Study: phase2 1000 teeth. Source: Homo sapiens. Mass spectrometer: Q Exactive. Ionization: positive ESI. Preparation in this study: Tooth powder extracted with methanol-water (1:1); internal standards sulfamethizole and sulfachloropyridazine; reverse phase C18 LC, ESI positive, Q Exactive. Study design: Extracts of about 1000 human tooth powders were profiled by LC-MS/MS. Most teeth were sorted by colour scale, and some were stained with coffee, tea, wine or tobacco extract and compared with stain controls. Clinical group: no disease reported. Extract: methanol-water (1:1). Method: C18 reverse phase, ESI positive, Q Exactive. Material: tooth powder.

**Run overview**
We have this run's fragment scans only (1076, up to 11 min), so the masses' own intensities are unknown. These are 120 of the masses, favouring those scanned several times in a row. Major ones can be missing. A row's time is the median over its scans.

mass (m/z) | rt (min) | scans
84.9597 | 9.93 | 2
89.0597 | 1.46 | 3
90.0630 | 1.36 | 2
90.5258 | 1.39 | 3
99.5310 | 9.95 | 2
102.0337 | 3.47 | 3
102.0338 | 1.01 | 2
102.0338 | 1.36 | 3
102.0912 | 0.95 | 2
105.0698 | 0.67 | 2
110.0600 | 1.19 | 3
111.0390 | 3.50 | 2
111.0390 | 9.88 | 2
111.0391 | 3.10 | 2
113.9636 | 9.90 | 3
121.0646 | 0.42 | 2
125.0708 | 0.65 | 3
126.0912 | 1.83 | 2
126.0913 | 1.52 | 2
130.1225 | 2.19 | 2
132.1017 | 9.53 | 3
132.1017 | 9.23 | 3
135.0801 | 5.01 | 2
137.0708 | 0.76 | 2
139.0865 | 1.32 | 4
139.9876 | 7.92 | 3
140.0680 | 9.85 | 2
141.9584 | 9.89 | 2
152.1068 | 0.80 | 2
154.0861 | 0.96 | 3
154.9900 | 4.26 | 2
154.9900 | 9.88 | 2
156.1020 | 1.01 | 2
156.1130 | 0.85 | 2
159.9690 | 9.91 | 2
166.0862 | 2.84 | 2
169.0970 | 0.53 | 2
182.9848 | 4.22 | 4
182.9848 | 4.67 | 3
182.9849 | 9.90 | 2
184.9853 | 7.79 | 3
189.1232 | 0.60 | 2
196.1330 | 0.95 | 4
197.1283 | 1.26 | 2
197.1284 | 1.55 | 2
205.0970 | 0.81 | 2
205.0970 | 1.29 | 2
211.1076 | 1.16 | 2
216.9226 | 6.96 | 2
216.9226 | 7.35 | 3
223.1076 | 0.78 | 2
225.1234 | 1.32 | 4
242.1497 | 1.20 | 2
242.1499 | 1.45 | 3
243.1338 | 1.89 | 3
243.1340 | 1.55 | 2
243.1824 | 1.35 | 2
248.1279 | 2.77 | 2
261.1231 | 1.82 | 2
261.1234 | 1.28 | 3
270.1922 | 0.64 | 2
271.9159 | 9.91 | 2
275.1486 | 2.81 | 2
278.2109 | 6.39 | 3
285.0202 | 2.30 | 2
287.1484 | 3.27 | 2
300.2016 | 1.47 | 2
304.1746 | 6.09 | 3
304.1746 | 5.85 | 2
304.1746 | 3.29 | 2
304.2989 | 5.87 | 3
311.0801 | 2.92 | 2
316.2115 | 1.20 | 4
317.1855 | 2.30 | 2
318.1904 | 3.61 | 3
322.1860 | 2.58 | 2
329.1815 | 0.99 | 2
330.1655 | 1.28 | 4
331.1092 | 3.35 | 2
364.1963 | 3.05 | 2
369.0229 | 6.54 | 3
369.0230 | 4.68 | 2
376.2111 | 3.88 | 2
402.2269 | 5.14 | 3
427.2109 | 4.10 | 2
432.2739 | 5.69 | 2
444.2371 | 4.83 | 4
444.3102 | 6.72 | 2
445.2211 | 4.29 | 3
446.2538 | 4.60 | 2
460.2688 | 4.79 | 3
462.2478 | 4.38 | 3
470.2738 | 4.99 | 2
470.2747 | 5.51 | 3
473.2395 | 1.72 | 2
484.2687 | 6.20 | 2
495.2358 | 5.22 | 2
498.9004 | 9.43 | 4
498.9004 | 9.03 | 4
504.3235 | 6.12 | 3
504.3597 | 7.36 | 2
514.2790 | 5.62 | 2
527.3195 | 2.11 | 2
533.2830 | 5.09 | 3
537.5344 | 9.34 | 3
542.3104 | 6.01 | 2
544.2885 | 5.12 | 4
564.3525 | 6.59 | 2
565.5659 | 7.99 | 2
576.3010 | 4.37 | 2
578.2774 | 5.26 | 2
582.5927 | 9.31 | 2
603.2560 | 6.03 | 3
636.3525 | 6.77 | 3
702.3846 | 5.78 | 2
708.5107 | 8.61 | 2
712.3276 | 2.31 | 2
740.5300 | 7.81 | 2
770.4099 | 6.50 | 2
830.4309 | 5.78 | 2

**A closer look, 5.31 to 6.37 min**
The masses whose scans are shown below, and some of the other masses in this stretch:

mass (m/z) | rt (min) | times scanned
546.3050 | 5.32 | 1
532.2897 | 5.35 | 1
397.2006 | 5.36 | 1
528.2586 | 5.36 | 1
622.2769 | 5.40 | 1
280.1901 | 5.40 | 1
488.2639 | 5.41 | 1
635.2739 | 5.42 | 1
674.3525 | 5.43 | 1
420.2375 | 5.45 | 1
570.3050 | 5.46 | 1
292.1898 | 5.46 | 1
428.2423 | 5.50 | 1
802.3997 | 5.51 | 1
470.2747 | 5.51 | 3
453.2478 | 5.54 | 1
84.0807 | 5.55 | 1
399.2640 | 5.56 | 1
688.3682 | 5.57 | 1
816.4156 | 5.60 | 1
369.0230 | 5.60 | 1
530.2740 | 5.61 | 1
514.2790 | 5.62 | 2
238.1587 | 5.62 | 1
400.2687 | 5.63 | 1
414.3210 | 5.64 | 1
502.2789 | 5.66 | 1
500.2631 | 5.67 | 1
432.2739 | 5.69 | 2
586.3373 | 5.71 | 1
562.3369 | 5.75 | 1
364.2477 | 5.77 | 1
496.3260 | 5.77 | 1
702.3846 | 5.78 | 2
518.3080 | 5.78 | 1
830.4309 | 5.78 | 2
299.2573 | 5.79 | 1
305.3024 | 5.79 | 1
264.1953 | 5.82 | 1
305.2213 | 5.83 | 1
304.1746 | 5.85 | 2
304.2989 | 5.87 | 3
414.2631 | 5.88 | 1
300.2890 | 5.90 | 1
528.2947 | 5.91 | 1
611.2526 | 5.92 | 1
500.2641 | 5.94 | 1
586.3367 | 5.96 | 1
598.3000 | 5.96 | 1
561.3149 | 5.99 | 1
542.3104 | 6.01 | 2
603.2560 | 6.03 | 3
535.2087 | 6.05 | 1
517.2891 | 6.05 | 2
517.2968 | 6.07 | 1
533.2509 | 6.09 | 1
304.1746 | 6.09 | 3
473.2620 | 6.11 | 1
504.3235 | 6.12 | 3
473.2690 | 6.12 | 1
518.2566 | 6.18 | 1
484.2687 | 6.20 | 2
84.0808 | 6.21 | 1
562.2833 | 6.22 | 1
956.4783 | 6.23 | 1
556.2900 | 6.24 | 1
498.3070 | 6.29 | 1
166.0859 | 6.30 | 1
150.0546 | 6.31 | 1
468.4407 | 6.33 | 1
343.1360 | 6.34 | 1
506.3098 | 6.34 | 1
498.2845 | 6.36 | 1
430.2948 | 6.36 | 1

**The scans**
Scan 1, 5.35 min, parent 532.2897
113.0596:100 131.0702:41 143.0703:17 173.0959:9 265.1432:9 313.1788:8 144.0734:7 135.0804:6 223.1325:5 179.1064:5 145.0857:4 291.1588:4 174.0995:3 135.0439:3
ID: C29H42NO8+; most likely C29H38O8 as [M+NH4]+. No structure assigned. Class: Benzene and substituted derivatives.
Assigned peaks:
- 113.0596 = C6H9O2+
- 131.0702 = C6H11O3+
- 135.0804 = C9H11O+
- 143.0703 = C7H11O3+
- 145.0857 = C7H13O3+
- 173.0959 = C12H13O+
- 179.1064 = C11H15O2+
- 223.1325 = C13H19O3+
- 265.1432 = C15H21O4+
- 313.1788 = C20H25O3+

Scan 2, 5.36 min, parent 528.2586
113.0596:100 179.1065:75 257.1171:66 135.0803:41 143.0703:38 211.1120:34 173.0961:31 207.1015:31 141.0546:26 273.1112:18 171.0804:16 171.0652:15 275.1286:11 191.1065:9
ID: C29H38NO8+; most likely C29H34O8 as [M+NH4]+. No structure assigned. Class: Benzene and substituted derivatives.
Assigned peaks:
- 113.0596 = C6H9O2+
- 135.0803 = C9H11O+
- 141.0546 = C7H9O3+
- 143.0703 = C7H11O3+
- 171.0652 = C8H11O4+
- 171.0804 = C12H11O+
- 173.0961 = C12H13O+
- 179.1065 = C11H15O2+
- 191.1065 = C12H15O2+
- 207.1015 = C12H15O3+
- 211.1120 = C15H15O+
- 257.1171 = C16H17O3+
- 273.1112 = C16H17O4+
- 275.1286 = C16H19O4+

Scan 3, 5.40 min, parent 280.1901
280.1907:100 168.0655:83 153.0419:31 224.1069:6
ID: C16H26NO3+; most likely C16H25NO3 as [M+H]+. No structure assigned.
Structure candidates for C16H25NO3 [M+H]+, most likely first:
- octyl 3-amino-4-methoxybenzoate, CCCCCCCCOC(=O)c1ccc(OC)c(N)c1 0.12
- octan-2-yl 3-amino-4-methoxybenzoate, CCCCCCC(C)OC(=O)c1ccc(OC)c(N)c1 0.07
- 2-ethylhexyl 3-amino-4-methoxybenzoate, CCCCC(CC)COC(=O)c1ccc(OC)c(N)c1 0.04
- not listed 0.77
Assigned peaks:
- 153.0419 = C7H7NO3+•
- 168.0655 = C8H10NO3+
- 280.1907 = precursor

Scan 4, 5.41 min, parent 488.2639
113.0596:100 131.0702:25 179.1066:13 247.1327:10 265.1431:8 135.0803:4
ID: C27H38NO7+; most likely C27H34O7 as [M+NH4]+. No structure assigned. Class: Benzene and substituted derivatives.
Assigned peaks:
- 113.0596 = C6H9O2+
- 131.0702 = C6H11O3+
- 179.1066 = C11H15O2+
- 247.1327 = C15H19O3+
- 265.1431 = C15H21O4+

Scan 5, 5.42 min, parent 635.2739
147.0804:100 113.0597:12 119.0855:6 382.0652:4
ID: Low-mass fragments fit 119.0855 C9H11+. Formula candidates: C34H45NaO8P+, score 0.14.

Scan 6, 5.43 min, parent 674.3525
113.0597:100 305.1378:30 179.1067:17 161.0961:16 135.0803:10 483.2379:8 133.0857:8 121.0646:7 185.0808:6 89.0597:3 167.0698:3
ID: C36H52NO11+; most likely C36H48O11 as [M+NH4]+. No structure assigned.
Assigned peaks:
- 113.0597 = C6H9O2+
- 121.0646 = C8H9O+
- 133.0857 = C6H13O3+
- 135.0803 = C9H11O+
- 161.0961 = C11H13O+
- 179.1067 = C11H15O2+
- 185.0808 = C9H13O4+
- 305.1378 = C17H21O5+
- 483.2379 = C28H35O7+

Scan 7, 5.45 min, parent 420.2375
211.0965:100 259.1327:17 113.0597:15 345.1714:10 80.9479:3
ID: C23H34NO6+; most likely C23H30O6 as [M+NH4]+. No structure assigned. Class: Benzene and substituted derivatives.
Assigned peaks:
- 113.0597 = C6H9O2+
- 211.0965 = C11H15O4+
- 259.1327 = C16H19O3+

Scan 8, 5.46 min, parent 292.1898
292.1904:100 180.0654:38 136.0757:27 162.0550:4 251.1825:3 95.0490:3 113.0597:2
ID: C17H26NO3+; most likely C17H25NO3 as [M+H]+. No structure assigned. Class: Benzene and substituted derivatives.
Structure candidates for C17H25NO3 [M+H]+, most likely first:
- octyl 4-acetamidobenzoate, CCCCCCCCOC(=O)c1ccc(NC(C)=O)cc1 (in silico) 0.14
- CCCCCCCCOC(=O)c1ccc(N(C)C=O)cc1 (in silico) 0.05
- not listed 0.81
Assigned peaks:
- 95.0490 = C6H7O+
- 113.0597 = C6H9O2+
- 136.0757 = C8H10NO+
- 162.0550 = C9H8NO2+
- 180.0654 = C9H10NO3+
- 292.1904 = precursor

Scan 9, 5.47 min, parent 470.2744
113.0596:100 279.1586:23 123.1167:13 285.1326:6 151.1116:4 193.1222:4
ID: C24H40NO8+; most likely C24H36O8 as [M+NH4]+. No structure assigned.
Assigned peaks:
- 113.0596 = C6H9O2+
- 123.1167 = C9H15+
- 151.1116 = C10H15O+
- 279.1586 = C16H23O4+
- 285.1326 = C14H21O6+

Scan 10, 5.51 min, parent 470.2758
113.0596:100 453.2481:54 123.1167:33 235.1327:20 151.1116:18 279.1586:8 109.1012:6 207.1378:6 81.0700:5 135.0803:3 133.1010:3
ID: C24H40NO8+; most likely C24H36O8 as [M+NH4]+. No structure assigned.
Assigned peaks:
- 81.0700 = C6H9+
- 109.1012 = C8H13+
- 113.0596 = C6H9O2+
- 123.1167 = C9H15+
- 151.1116 = C10H15O+
- 207.1378 = C13H19O2+
- 235.1327 = C14H19O3+
- 279.1586 = C16H23O4+
- 453.2481 = C24H37O8+ loss of NH3

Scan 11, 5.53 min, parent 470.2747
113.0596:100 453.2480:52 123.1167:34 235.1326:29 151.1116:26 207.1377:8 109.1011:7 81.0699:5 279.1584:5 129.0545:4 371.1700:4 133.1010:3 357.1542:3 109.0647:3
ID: C24H40NO8+; most likely C24H36O8 as [M+NH4]+. No structure assigned.
Assigned peaks:
- 81.0699 = C6H9+
- 109.1011 = C8H13+
- 113.0596 = C6H9O2+
- 123.1167 = C9H15+
- 151.1116 = C10H15O+
- 207.1377 = C13H19O2+
- 235.1326 = C14H19O3+
- 279.1584 = C16H23O4+
- 453.2480 = C24H37O8+ loss of NH3

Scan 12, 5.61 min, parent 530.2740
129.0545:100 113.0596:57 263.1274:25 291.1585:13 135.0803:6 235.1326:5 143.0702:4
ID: C29H40NO8+; most likely C29H36O8 as [M+NH4]+. No structure assigned. Class: Benzene and substituted derivatives.
Assigned peaks:
- 113.0596 = C6H9O2+
- 129.0545 = C6H9O3+
- 135.0803 = C9H11O+
- 143.0702 = C7H11O3+
- 235.1326 = C14H19O3+
- 263.1274 = C15H19O4+
- 291.1585 = C17H23O4+

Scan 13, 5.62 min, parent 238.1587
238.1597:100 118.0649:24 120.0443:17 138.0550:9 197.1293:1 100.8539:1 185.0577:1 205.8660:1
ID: Best ion formula, uncertain: C17H20N+.

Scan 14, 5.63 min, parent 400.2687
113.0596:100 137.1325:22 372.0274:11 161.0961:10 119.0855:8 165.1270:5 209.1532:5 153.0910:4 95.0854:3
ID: C21H38NO6+; most likely C21H34O6 as [M+NH4]+. No structure assigned.
Assigned peaks:
- 113.0596 = C6H9O2+
- 119.0855 = C9H11+
- 137.1325 = C10H17+
- 153.0910 = C9H13O2+
- 161.0961 = C11H13O+
- 165.1270 = C11H17O+
- 209.1532 = C13H21O2+

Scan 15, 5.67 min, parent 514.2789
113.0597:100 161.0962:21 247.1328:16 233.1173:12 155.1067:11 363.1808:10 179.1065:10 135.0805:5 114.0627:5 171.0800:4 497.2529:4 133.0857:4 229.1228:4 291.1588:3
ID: Tentatively C=C(C)C(=O)OCCOCCOc1ccc(C(C)(C)c2ccc(OCC(O)C(=O)C(=C)C)cc2)cc1 or a related isomer (C29H36O7, [M+NH4]+). Class: Benzene and substituted derivatives.
Assigned peaks:
- 113.0597 = C6H9O2+
- 135.0805 = C9H11O+
- 155.1067 = C9H15O2+
- 161.0962 = C11H13O+
- 171.0800 = C12H11O+
- 179.1065 = C11H15O2+
- 233.1173 = C14H17O3+
- 247.1328 = C15H19O3+
- 363.1808 = C20H27O6+

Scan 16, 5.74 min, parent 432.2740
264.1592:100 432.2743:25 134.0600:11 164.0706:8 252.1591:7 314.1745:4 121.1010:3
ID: Ion formula C25H38NO5+; adduct and structure open.
Assigned peaks:
- 134.0600 = C8H8NO+
- 164.0706 = C9H10NO2+
- 252.1591 = C14H22NO3+
- 264.1592 = C15H22NO3+
- 432.2743 = precursor

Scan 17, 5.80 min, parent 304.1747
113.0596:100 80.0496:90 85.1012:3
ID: Best ion formula, uncertain: C14H26NO6+.
Assigned peaks:
- 80.0496 = C5H6N+
- 113.0596 = C6H9O2+

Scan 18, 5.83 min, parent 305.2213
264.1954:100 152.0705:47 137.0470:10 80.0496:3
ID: Best ion formula, uncertain: C18H29N2O2+. This ion alone may not settle the call.
Assigned peaks:
- 152.0705 = C8H10NO2+
- 264.1954 = C16H26NO2+ loss of C2H3N

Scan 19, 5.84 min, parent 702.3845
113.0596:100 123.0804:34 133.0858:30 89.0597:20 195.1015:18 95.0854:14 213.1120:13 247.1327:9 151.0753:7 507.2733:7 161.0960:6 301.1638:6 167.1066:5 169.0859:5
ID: Best ion formula, uncertain: C38H56NO11+.
Assigned peaks:
- 95.0854 = C7H11+
- 113.0596 = C6H9O2+
- 123.0804 = C8H11O+
- 151.0753 = C9H11O2+
- 161.0960 = C11H13O+
- 167.1066 = C10H15O2+
- 169.0859 = C9H13O3+
- 195.1015 = C11H15O3+
- 213.1120 = C11H17O4+
- 247.1327 = C15H19O3+
- 301.1638 = C15H25O6+
- 507.2733 = C31H39O6+

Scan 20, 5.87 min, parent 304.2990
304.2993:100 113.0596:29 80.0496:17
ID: Ion formula C21H38N+; adduct and structure open.

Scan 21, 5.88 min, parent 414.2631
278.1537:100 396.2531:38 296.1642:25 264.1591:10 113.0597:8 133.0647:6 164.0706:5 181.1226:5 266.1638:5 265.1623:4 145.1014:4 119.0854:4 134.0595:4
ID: C25H36NO4+; most likely C25H35NO4 as [M+H]+. No structure assigned.

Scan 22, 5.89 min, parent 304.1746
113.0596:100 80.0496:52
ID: Ion formula C14H26NO6+; adduct and structure open. Class: Carboxylic acids and derivatives.
Assigned peaks:
- 80.0496 = C5H6N+
- 113.0596 = C6H9O2+

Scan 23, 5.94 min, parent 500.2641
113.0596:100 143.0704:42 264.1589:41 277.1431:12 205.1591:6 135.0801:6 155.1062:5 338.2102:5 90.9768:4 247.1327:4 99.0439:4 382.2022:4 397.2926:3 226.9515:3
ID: Ion formula C28H38NO7+; adduct and structure open. Class: Benzene and substituted derivatives.
Assigned peaks:
- 113.0596 = C6H9O2+
- 135.0801 = C9H11O+
- 143.0704 = C7H11O3+
- 155.1062 = C9H15O2+
- 205.1591 = C14H21O+
- 264.1589 = C15H22NO3+
- 277.1431 = C16H21O4+
- 338.2102 = C22H28NO2+

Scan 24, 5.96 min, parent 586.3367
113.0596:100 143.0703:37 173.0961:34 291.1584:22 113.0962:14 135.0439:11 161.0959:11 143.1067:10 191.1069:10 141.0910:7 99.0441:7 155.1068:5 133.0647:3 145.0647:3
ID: C33H48NO8+; most likely C33H44O8 as [M+NH4]+. No structure assigned. Class: Benzene and substituted derivatives.
Assigned peaks:
- 99.0441 = C5H7O2+
- 113.0596 = C6H9O2+
- 113.0962 = C7H13O+
- 135.0439 = C8H7O2+
- 141.0910 = C8H13O2+
- 143.0703 = C7H11O3+
- 143.1067 = C8H15O2+
- 155.1068 = C9H15O2+
- 161.0959 = C11H13O+
- 173.0961 = C12H13O+
- 191.1069 = C12H15O2+
- 291.1584 = C17H23O4+

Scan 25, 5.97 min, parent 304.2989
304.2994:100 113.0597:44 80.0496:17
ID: Ion formula C21H38N+; adduct and structure open.

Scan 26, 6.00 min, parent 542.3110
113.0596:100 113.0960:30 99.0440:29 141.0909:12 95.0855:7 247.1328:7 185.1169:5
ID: C31H44NO7+; most likely C31H40O7 as [M+NH4]+. No structure assigned. Class: Benzene and substituted derivatives.
Assigned peaks:
- 95.0855 = C7H11+
- 99.0440 = C5H7O2+
- 113.0596 = C6H9O2+
- 113.0960 = C7H13O+
- 141.0909 = C8H13O2+
- 185.1169 = C10H17O3+
- 247.1328 = C15H19O3+

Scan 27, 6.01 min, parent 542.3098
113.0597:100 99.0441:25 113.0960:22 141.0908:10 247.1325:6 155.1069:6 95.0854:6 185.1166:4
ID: C31H44NO7+; most likely C31H40O7 as [M+NH4]+. No structure assigned. Class: Benzene and substituted derivatives.
Assigned peaks:
- 95.0854 = C7H11+
- 99.0441 = C5H7O2+
- 113.0597 = C6H9O2+
- 113.0960 = C7H13O+
- 141.0908 = C8H13O2+
- 155.1069 = C9H15O2+
- 185.1166 = C10H17O3+
- 247.1325 = C15H19O3+

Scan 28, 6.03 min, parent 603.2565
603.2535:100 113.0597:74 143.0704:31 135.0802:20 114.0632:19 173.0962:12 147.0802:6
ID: [M+Na]+ of C33H40O9; best candidate, uncertain: C=C(C)C(=O)OCC(O)COc1ccc(C(C)(C)c2ccc(OCC(COC(=O)C(=C)C)OC(=O)C(=C)C)cc2)cc1. Class: Benzene and substituted derivatives. This ion alone may not settle the call.
Assigned peaks:
- 113.0597 = C6H9O2+
- 135.0802 = C9H11O+
- 143.0704 = C7H11O3+
- 147.0802 = C10H11O+
- 173.0962 = C12H13O+
- 603.2535 = precursor

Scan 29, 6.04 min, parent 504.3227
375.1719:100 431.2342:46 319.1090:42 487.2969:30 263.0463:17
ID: [M+NH4]+ of C29H43O4P; best candidate, uncertain: CC(C)(C)c1cc2c(c(C(C)(C)C)c1)OP(=O)(O)Oc1c(cc(C(C)(C)C)cc1C(C)(C)C)C2.
Structure candidates for C29H43O4P [M+NH4]+, most likely first:
- CC(C)(C)c1cc2c(c(C(C)(C)C)c1)OP(=O)(O)Oc1c(cc(C(C)(C)C)cc1C(C)(C)C)C2 0.63
- not listed 0.37
Assigned peaks:
- 263.0463 = C13H12O4P+
- 319.1090 = C17H20O4P+
- 375.1719 = C21H28O4P+
- 431.2342 = C25H36O4P+ loss of C4H11N
- 487.2969 = C29H44O4P+ loss of NH3

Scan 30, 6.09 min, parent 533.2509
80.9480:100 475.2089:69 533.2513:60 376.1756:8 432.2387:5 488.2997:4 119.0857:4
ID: Ion formula C30H38NaO7+; adduct and structure open. This ion alone may not settle the call.

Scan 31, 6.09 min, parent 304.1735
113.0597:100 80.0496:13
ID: Ion formula C14H26NO6+; adduct and structure open. Class: Carboxylic acids and derivatives.
Assigned peaks:
- 80.0496 = C5H6N+
- 113.0597 = C6H9O2+

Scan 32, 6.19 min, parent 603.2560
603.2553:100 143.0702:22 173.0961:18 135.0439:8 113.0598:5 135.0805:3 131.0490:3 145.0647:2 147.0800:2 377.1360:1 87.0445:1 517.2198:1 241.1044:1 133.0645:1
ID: [M+Na]+ of C33H40O9; best candidate, uncertain: C=C(C)C(=O)OCC(O)COc1ccc(C(C)(C)c2ccc(OCC(COC(=O)C(=C)C)OC(=O)C(=C)C)cc2)cc1.
Structure candidates for C33H40O9 [M+Na]+, most likely first:
- C=C(C)C(=O)OCC(O)COc1ccc(C(C)(C)c2ccc(OCC(COC(=O)C(=C)C)OC(=O)C(=C)C)cc2)cc1 0.53
- not listed 0.47
Assigned peaks:
- 87.0445 = C4H7O2+
- 113.0598 = C6H9O2+
- 131.0490 = C9H7O+
- 135.0439 = C8H7O2+
- 135.0805 = C9H11O+
- 143.0702 = C7H11O3+
- 145.0647 = C10H9O+
- 147.0800 = C10H11O+
- 173.0961 = C12H13O+
- 603.2553 = precursor

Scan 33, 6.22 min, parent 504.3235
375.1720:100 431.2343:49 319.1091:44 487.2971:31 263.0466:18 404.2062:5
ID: [M+NH4]+ of C29H43O4P; best candidate, uncertain: CC(C)(C)c1cc2c(c(C(C)(C)C)c1)OP(=O)(O)Oc1c(cc(C(C)(C)C)cc1C(C)(C)C)C2.
Structure candidates for C29H43O4P [M+NH4]+, most likely first:
- CC(C)(C)c1cc2c(c(C(C)(C)C)c1)OP(=O)(O)Oc1c(cc(C(C)(C)C)cc1C(C)(C)C)C2 0.63
- not listed 0.37
Assigned peaks:
- 263.0466 = C13H12O4P+
- 319.1091 = C17H20O4P+
- 375.1720 = C21H28O4P+
- 431.2343 = C25H36O4P+ loss of C4H11N
- 487.2971 = C29H44O4P+ loss of NH3

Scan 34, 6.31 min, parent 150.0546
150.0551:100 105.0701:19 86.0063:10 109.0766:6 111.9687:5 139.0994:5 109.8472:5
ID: Best ion formula, uncertain: C8H8NO2+.

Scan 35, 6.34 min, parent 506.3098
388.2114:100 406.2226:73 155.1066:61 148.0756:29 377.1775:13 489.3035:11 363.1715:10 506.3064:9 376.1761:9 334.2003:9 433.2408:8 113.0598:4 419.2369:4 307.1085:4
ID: Best ion formula, uncertain: C28H44NO7+.
Assigned peaks:
- 113.0598 = C6H9O2+
- 148.0756 = C9H10NO+
- 155.1066 = C9H15O2+
- 334.2003 = C19H28NO4+
- 376.1761 = C20H26NO6+
- 388.2114 = C22H30NO5+
- 406.2226 = C22H32NO6+
- 506.3064 = precursor

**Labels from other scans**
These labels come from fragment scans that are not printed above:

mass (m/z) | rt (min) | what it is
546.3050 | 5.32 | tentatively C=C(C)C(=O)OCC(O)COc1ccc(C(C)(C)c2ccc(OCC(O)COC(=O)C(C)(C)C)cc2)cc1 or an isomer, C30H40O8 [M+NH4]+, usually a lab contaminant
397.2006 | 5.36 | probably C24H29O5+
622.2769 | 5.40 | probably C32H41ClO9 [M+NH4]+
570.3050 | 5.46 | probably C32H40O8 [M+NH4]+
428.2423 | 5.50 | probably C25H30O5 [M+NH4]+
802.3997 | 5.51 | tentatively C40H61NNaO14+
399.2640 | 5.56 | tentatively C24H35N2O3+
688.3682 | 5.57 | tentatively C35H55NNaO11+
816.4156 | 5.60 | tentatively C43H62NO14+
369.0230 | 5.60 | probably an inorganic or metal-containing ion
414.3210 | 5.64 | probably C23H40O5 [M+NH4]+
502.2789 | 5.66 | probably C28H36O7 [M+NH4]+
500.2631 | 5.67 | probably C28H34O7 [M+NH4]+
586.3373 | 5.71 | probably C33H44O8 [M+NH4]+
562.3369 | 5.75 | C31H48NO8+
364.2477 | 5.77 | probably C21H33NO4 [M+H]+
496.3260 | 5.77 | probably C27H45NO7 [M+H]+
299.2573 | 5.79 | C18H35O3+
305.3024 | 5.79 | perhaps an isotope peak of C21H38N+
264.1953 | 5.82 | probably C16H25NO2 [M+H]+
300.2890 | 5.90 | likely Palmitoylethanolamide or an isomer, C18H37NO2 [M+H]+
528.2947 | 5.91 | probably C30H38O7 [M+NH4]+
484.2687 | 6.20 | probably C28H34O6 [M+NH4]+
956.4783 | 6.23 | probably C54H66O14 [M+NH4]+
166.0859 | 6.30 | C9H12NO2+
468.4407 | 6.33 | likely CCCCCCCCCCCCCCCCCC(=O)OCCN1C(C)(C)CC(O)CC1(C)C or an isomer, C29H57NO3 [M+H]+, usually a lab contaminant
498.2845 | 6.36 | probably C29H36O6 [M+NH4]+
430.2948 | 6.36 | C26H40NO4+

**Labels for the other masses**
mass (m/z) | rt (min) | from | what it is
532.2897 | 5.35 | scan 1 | probably C29H38O8 [M+NH4]+
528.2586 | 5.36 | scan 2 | probably C29H34O8 [M+NH4]+
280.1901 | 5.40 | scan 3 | probably C16H25NO3 [M+H]+
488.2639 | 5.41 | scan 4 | probably C27H34O7 [M+NH4]+
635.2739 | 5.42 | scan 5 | unknown
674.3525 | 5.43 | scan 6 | probably C36H48O11 [M+NH4]+
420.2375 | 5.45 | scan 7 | probably C23H30O6 [M+NH4]+
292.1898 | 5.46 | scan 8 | probably C17H25NO3 [M+H]+
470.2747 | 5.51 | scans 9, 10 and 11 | probably C24H36O8 [M+NH4]+
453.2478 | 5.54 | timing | probably [M+H]+ of the molecule that gives 470.2747 (C24H36O8)
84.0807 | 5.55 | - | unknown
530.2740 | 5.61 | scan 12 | probably C29H36O8 [M+NH4]+
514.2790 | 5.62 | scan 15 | tentatively C=C(C)C(=O)OCCOCCOc1ccc(C(C)(C)c2ccc(OCC(O)C(=O)C(=C)C)cc2)cc1 or an isomer, C29H36O7 [M+NH4]+, usually a lab contaminant
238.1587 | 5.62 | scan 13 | tentatively C17H20N+
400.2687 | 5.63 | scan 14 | probably C21H34O6 [M+NH4]+
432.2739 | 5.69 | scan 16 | C25H38NO5+
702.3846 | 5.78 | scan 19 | tentatively C38H56NO11+
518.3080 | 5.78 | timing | probably [M+Na]+ of the molecule that gives 496.3260 (C27H45NO7)
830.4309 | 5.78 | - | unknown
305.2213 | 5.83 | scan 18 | tentatively C18H29N2O2+
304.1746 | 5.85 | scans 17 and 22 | tentatively C14H26NO6+
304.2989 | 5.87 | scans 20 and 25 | probably C21H38N+
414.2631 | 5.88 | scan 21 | probably C25H35NO4 [M+H]+
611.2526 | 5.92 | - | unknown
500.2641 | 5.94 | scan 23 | C28H38NO7+
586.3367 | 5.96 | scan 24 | probably C33H44O8 [M+NH4]+
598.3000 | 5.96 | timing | probably [M+NH4]+ of the molecule that gives 603.2560 (C33H40O9)
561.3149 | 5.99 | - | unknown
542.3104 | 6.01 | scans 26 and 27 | probably C31H40O7 [M+NH4]+
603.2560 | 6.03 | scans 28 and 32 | tentatively C=C(C)C(=O)OCC(O)COc1ccc(C(C)(C)c2ccc(OCC(COC(=O)C(=C)C)OC(=O)C(=C)C)cc2)cc1, C33H40O9 [M+Na]+
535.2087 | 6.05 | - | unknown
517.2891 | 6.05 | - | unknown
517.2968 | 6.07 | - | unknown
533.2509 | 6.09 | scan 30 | probably C30H38NaO7+
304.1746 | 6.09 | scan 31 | C14H26NO6+
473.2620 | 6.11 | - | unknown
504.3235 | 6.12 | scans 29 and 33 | tentatively CC(C)(C)c1cc2c(c(C(C)(C)C)c1)OP(=O)(O)Oc1c(cc(C(C)(C)C)cc1C(C)(C)C)C2, C29H43O4P [M+NH4]+, usually a lab contaminant
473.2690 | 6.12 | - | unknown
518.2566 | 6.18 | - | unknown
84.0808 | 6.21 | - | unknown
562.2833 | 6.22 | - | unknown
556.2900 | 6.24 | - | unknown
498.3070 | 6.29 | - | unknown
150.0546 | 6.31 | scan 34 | tentatively C8H8NO2+
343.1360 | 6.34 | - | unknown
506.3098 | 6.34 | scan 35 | tentatively C28H44NO7+

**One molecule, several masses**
- At 5.51 min, 2 masses probably come from one molecule, C24H36O8: 470.2747 [M+NH4]+ and 453.2478 [M+H]+.
- At 5.77 min, 2 masses probably come from one molecule, C27H45NO7: 496.3260 [M+H]+ and 518.3080 [M+Na]+.
- At 6.03 min, 2 masses probably come from one molecule, tentatively C=C(C)C(=O)OCC(O)COc1ccc(C(C)(C)c2ccc(OCC(COC(=O)C(=C)C)OC(=O)C(=C)C)cc2)cc1 (C33H40O9): 603.2560 [M+Na]+ and 598.3000 [M+NH4]+.